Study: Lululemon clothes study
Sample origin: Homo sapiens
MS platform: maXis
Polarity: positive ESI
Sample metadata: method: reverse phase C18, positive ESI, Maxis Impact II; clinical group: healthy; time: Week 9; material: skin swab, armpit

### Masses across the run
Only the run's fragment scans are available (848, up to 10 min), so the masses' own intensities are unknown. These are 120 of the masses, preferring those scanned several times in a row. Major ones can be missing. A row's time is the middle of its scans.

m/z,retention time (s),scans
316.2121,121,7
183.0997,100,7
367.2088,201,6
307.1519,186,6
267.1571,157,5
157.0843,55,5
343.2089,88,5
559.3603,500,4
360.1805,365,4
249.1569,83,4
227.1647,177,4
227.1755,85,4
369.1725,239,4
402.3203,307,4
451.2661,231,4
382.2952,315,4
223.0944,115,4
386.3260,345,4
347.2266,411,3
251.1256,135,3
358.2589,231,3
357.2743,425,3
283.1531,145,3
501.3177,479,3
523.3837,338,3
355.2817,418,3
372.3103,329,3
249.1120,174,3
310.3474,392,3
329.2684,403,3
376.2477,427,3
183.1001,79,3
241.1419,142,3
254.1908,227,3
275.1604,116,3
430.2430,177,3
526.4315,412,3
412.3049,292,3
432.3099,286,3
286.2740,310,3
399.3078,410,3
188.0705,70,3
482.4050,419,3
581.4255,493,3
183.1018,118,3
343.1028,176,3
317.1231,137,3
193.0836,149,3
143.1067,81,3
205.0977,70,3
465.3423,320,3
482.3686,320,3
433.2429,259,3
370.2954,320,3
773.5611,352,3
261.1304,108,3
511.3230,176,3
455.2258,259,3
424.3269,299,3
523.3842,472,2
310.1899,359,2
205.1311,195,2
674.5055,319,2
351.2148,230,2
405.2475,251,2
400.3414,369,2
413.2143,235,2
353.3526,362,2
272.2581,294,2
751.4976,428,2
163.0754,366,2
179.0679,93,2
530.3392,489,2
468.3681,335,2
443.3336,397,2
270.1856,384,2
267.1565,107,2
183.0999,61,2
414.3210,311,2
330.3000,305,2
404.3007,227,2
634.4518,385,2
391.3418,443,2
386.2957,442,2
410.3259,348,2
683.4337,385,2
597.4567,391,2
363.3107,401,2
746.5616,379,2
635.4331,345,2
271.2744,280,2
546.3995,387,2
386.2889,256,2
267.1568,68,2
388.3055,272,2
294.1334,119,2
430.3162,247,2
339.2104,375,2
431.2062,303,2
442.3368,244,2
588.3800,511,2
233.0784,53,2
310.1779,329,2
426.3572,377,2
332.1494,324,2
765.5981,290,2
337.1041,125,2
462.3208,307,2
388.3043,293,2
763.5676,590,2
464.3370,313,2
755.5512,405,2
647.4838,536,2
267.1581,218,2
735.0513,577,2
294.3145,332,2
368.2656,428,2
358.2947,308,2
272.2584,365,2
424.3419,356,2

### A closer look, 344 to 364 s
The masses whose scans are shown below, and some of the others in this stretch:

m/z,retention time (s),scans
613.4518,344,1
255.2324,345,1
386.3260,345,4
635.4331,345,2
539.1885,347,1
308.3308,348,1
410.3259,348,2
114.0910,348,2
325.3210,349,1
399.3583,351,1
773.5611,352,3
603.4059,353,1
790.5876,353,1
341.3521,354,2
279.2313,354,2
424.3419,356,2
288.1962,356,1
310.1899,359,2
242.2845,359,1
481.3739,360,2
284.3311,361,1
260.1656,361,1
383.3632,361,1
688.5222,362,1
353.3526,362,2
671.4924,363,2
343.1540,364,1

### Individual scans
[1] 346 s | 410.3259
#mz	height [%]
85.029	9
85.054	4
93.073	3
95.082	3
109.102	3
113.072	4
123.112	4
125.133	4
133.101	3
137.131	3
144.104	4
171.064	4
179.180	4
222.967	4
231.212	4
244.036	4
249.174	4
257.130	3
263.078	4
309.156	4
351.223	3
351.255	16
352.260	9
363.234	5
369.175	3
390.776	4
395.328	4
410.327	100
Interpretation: acylcarnitine; CAR 17:2; C24H43NO4; [M+H]+. The chain is known only by its carbons and double bonds.
Peaks:
85.029 C4H5O2+
109.102 C8H13+
125.133 C9H17+
133.101 C10H13+
137.131 C10H17+
144.104 C7H14NO2+
171.064 C8H11O4+
179.180 C13H23+
231.212 C17H27+
351.255 C21H35O4+ (C3H9N lost)
410.327 C24H44NO4+ precursor

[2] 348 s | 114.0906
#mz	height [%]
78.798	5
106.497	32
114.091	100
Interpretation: Best ion formula, uncertain: C6H12NO+. This scan alone may not settle the call.

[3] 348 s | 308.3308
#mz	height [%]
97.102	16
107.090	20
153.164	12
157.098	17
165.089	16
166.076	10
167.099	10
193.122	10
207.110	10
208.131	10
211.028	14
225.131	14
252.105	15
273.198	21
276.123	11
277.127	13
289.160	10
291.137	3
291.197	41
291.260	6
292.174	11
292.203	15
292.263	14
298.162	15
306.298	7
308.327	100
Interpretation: Fragments with one fitting formula: 153.164 C11H21+, 97.102 C7H13+.

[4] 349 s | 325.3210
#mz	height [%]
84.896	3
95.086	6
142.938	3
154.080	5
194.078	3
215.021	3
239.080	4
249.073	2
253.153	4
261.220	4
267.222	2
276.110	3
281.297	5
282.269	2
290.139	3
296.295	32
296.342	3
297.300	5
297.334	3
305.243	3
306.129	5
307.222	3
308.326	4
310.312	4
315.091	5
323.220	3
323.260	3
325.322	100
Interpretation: Candidate ion formulas, none certain: C20H41N2O+ 0.20.

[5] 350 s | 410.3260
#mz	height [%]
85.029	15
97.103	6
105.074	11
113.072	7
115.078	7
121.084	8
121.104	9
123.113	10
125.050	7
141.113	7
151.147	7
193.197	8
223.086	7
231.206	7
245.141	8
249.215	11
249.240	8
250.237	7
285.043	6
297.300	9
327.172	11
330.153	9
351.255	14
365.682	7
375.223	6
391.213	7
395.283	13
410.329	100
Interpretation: Best ion formula, uncertain: C24H44NO4+.

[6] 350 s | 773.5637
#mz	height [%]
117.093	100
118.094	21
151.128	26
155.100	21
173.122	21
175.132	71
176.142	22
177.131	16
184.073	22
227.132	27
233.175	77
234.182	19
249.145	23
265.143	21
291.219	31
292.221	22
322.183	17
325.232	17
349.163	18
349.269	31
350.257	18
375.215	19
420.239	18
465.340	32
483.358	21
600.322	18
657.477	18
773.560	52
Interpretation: [M+H]+ of C39H80O14; best candidate, uncertain: CC(O)COC(C)COC(C)COC(C)COC(C)COC(C)COC(C)COC(C)COC(C)COC(C)COC(C)COC(C)COC(C)CO. This scan alone may not settle the call. Estimated probability 0.60.
Peaks:
117.093 C6H13O2+
175.132 C9H19O3+
233.175 C12H25O4+
265.143 C15H21O4+
291.219 C15H31O5+
465.340 C24H49O8+
483.358 C24H51O9+
657.477 C33H69O12+
773.560 C39H81O14+ precursor
Ranked candidates for C39H80O14 [M+H]+:
CC(O)COC(C)COC(C)COC(C)COC(C)COC(C)COC(C)COC(C)COC(C)COC(C)COC(C)COC(C)COC(C)CO, p=0.60
not listed, p=0.40

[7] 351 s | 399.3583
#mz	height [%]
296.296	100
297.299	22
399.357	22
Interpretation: Likely pendecamaine, CCCCCCCCCCCCCCCC(=O)NCCC[N+](C)(C)CC(=O)[O-] or a close isomer (C23H46N2O3, [M+H]+). Estimated probability 0.80.
Peaks:
296.296 C19H38NO+
399.357 C23H47N2O3+ precursor

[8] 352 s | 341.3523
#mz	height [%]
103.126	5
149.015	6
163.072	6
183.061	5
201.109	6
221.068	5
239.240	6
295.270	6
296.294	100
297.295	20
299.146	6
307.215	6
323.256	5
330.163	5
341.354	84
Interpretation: [M+H]+ of C21H44N2O; a weak lead is N-[3-(dimethylamino)propyl]hexadecanamide, CCCCCCCCCCCCCCCC(=O)NCCCN(C)C or something close to it. This scan alone may not settle the call. Estimated probability 0.69.
Peaks:
296.294 C19H38NO+ (C2H7N lost)
341.354 C21H45N2O+ precursor

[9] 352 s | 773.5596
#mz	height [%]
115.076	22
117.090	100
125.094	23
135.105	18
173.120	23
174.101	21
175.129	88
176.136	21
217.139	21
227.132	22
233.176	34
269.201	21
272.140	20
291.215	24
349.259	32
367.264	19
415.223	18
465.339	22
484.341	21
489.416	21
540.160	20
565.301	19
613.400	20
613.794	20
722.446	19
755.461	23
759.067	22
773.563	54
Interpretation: Best ion formula, uncertain: C39H81O14+. This scan alone may not settle the call.

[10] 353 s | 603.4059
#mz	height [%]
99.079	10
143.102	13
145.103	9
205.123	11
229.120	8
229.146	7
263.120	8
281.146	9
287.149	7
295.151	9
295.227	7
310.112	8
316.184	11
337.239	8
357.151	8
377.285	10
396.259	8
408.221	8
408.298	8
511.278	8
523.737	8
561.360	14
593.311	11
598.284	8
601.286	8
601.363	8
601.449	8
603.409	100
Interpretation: Best ion formula, uncertain: C30H60NaO10+. Another ion of the same compound would help confirm this.

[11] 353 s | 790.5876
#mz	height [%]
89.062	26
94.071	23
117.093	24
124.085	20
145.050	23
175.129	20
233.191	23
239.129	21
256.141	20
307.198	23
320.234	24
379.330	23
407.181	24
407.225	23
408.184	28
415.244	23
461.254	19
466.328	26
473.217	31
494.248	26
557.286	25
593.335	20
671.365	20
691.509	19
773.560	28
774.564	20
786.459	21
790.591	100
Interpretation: Elutes with scan 6, and the two masses fit one molecule, C39H80O14, as [M+H]+ there and [M+NH4]+ here. So this ion is probably C39H84NO14+.

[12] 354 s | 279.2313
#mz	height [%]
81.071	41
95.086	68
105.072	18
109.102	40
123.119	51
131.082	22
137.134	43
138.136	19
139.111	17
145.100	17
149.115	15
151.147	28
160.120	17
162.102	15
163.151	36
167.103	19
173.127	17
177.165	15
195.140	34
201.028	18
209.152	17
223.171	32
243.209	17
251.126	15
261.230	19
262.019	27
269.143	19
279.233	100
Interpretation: Composition C18H31O2+; not identified further.

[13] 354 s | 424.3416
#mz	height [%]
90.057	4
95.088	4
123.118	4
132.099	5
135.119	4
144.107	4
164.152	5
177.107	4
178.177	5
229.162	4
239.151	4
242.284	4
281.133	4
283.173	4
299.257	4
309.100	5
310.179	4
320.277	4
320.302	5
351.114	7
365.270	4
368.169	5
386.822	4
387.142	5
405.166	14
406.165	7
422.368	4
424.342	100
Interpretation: Neutral losses: C3H9N to 365.270. Fragments with one fitting formula: 123.118 C9H15+, 90.057 C3H8NO2+.

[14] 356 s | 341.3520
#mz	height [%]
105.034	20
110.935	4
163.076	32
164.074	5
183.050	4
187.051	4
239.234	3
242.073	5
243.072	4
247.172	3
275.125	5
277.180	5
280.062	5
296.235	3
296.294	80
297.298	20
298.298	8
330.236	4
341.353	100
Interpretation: C21H45N2O+; most likely C21H44N2O as [M+H]+. No structure assigned. Estimated probability 0.91. Likely class: Fatty Acyls. This scan alone may not settle the call.
Peaks:
296.294 C19H38NO+ (C2H7N lost)
341.353 C21H45N2O+ precursor
Ranked candidates for C21H44N2O [M+H]+:
N-[3-(dimethylamino)propyl]hexadecanamide, CCCCCCCCCCCCCCCC(=O)NCCCN(C)C, p=0.40
N-[2-(dimethylamino)ethyl]heptadecanamide, CCCCCCCCCCCCCCCCC(=O)NCCN(C)C, p=0.05
not listed, p=0.55

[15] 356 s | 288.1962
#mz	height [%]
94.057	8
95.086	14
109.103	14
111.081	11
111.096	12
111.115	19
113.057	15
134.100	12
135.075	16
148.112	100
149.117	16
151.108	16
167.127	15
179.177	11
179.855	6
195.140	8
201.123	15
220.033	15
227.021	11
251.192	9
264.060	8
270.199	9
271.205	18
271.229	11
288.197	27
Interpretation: Candidate ion formulas, none certain: C18H26NO2+ 0.39. Fragments with one fitting formula: 111.115 C8H15+, 109.103 C8H13+.

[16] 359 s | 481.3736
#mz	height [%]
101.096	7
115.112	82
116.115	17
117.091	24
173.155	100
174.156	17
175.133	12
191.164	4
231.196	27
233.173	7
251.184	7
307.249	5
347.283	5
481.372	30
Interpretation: C25H53O8+; most likely C25H52O8 as [M+H]+. No structure assigned. Estimated probability 0.97.
Peaks:
101.096 C6H13O+
115.112 C7H15O+
117.091 C6H13O2+
173.155 C10H21O2+
175.133 C9H19O3+
191.164 C10H23O3+
231.196 C13H27O3+
233.173 C12H25O4+
251.184 C12H27O5+
307.249 C16H35O5+
347.283 C19H39O5+
481.372 C25H53O8+ precursor
Ranked candidates for C25H52O8 [M+H]+:
CCCCOCC(C)OCC(C)OCC(C)OCC(C)OCC(C)OCC(C)OCC(C)O, p=0.15
CC(C)COC(C)COC(C)COC(C)COC(C)COC(C)COC(C)COC(C)CO, p=0.15
CCCCOC(C)COC(C)COC(C)COC(C)COC(C)COC(C)COC(C)CO, p=0.06
CCC(C)OCC(C)OCC(C)OCC(C)OCC(C)OCC(C)OCC(C)OCC(C)O, p=0.04
not listed, p=0.60

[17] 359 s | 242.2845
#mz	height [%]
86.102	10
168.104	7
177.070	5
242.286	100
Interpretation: Composition C16H36N+; not identified further.

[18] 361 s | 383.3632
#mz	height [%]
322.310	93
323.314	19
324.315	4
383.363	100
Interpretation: C23H47N2O2+; most likely C23H46N2O2 as [M+H]+. No structure assigned. Estimated probability 0.97.
Peaks:
322.310 C21H40NO+ (C2H7NO lost)
383.363 C23H47N2O2+ precursor
Ranked candidates for C23H46N2O2 [M+H]+:
CCCCCCCCC=CCCCCCCCC(=O)NCCC[N+](C)(C)[O-], p=0.34
not listed, p=0.66

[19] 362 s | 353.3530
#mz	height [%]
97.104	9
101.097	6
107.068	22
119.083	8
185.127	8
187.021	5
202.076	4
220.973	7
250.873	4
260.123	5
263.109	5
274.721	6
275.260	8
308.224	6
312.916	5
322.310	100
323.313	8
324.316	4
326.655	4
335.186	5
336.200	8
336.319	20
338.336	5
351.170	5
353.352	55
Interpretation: Likely the lipid FA 18:1 amide of putrescine (C22H44N2O, [M+H]+). Estimated probability 0.75.
Peaks:
101.097 C6H13O+
322.310 C21H40NO+ (CH5N lost)
353.352 C22H45N2O+ precursor

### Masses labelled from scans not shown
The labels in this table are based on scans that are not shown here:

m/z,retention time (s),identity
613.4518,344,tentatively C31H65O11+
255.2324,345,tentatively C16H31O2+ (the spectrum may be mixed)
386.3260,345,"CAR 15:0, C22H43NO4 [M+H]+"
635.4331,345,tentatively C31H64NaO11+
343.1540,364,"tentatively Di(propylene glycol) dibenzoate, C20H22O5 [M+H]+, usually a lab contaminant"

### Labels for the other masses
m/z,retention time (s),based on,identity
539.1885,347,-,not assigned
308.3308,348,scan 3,not assigned
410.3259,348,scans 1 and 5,"CAR 17:2, C24H43NO4 [M+H]+"
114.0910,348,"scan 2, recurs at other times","tentatively C6H12NO+ (perhaps background, or a peak's tail)"
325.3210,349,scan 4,not assigned
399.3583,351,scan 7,"likely pendecamaine or an isomer, C23H46N2O3 [M+H]+, usually a lab contaminant"
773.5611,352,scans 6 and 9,"tentatively CC(O)COC(C)COC(C)COC(C)COC(C)COC(C)COC(C)COC(C)COC(C)COC(C)COC(C)COC(C)COC(C)CO, C39H80O14 [M+H]+, usually a lab contaminant"
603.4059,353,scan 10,tentatively C30H60NaO10+
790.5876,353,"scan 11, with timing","probably [M+NH4]+ of the molecule that gives 773.5611 (C39H80O14), usually a lab contaminant"
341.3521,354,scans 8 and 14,"tentatively N-[3-(dimethylamino)propyl]hexadecanamide or an isomer, C21H44N2O [M+H]+, usually a lab contaminant"
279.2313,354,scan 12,probably C18H31O2+
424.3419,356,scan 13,not assigned
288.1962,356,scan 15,not assigned
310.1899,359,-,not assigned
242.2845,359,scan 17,probably C16H36N+
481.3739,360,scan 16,probably C25H52O8 [M+H]+
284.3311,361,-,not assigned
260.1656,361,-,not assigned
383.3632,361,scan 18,probably C23H46N2O2 [M+H]+
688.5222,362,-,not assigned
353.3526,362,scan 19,"likely FA 18:1 amide of putrescine, C22H44N2O [M+H]+"
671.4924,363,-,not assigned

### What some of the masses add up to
- At 352 s, 2 masses probably come from one molecule, tentatively CC(O)COC(C)COC(C)COC(C)COC(C)COC(C)COC(C)COC(C)COC(C)COC(C)COC(C)COC(C)COC(C)CO (C39H80O14), usually a lab contaminant: 773.5611 [M+H]+ and 790.5876 [M+NH4]+.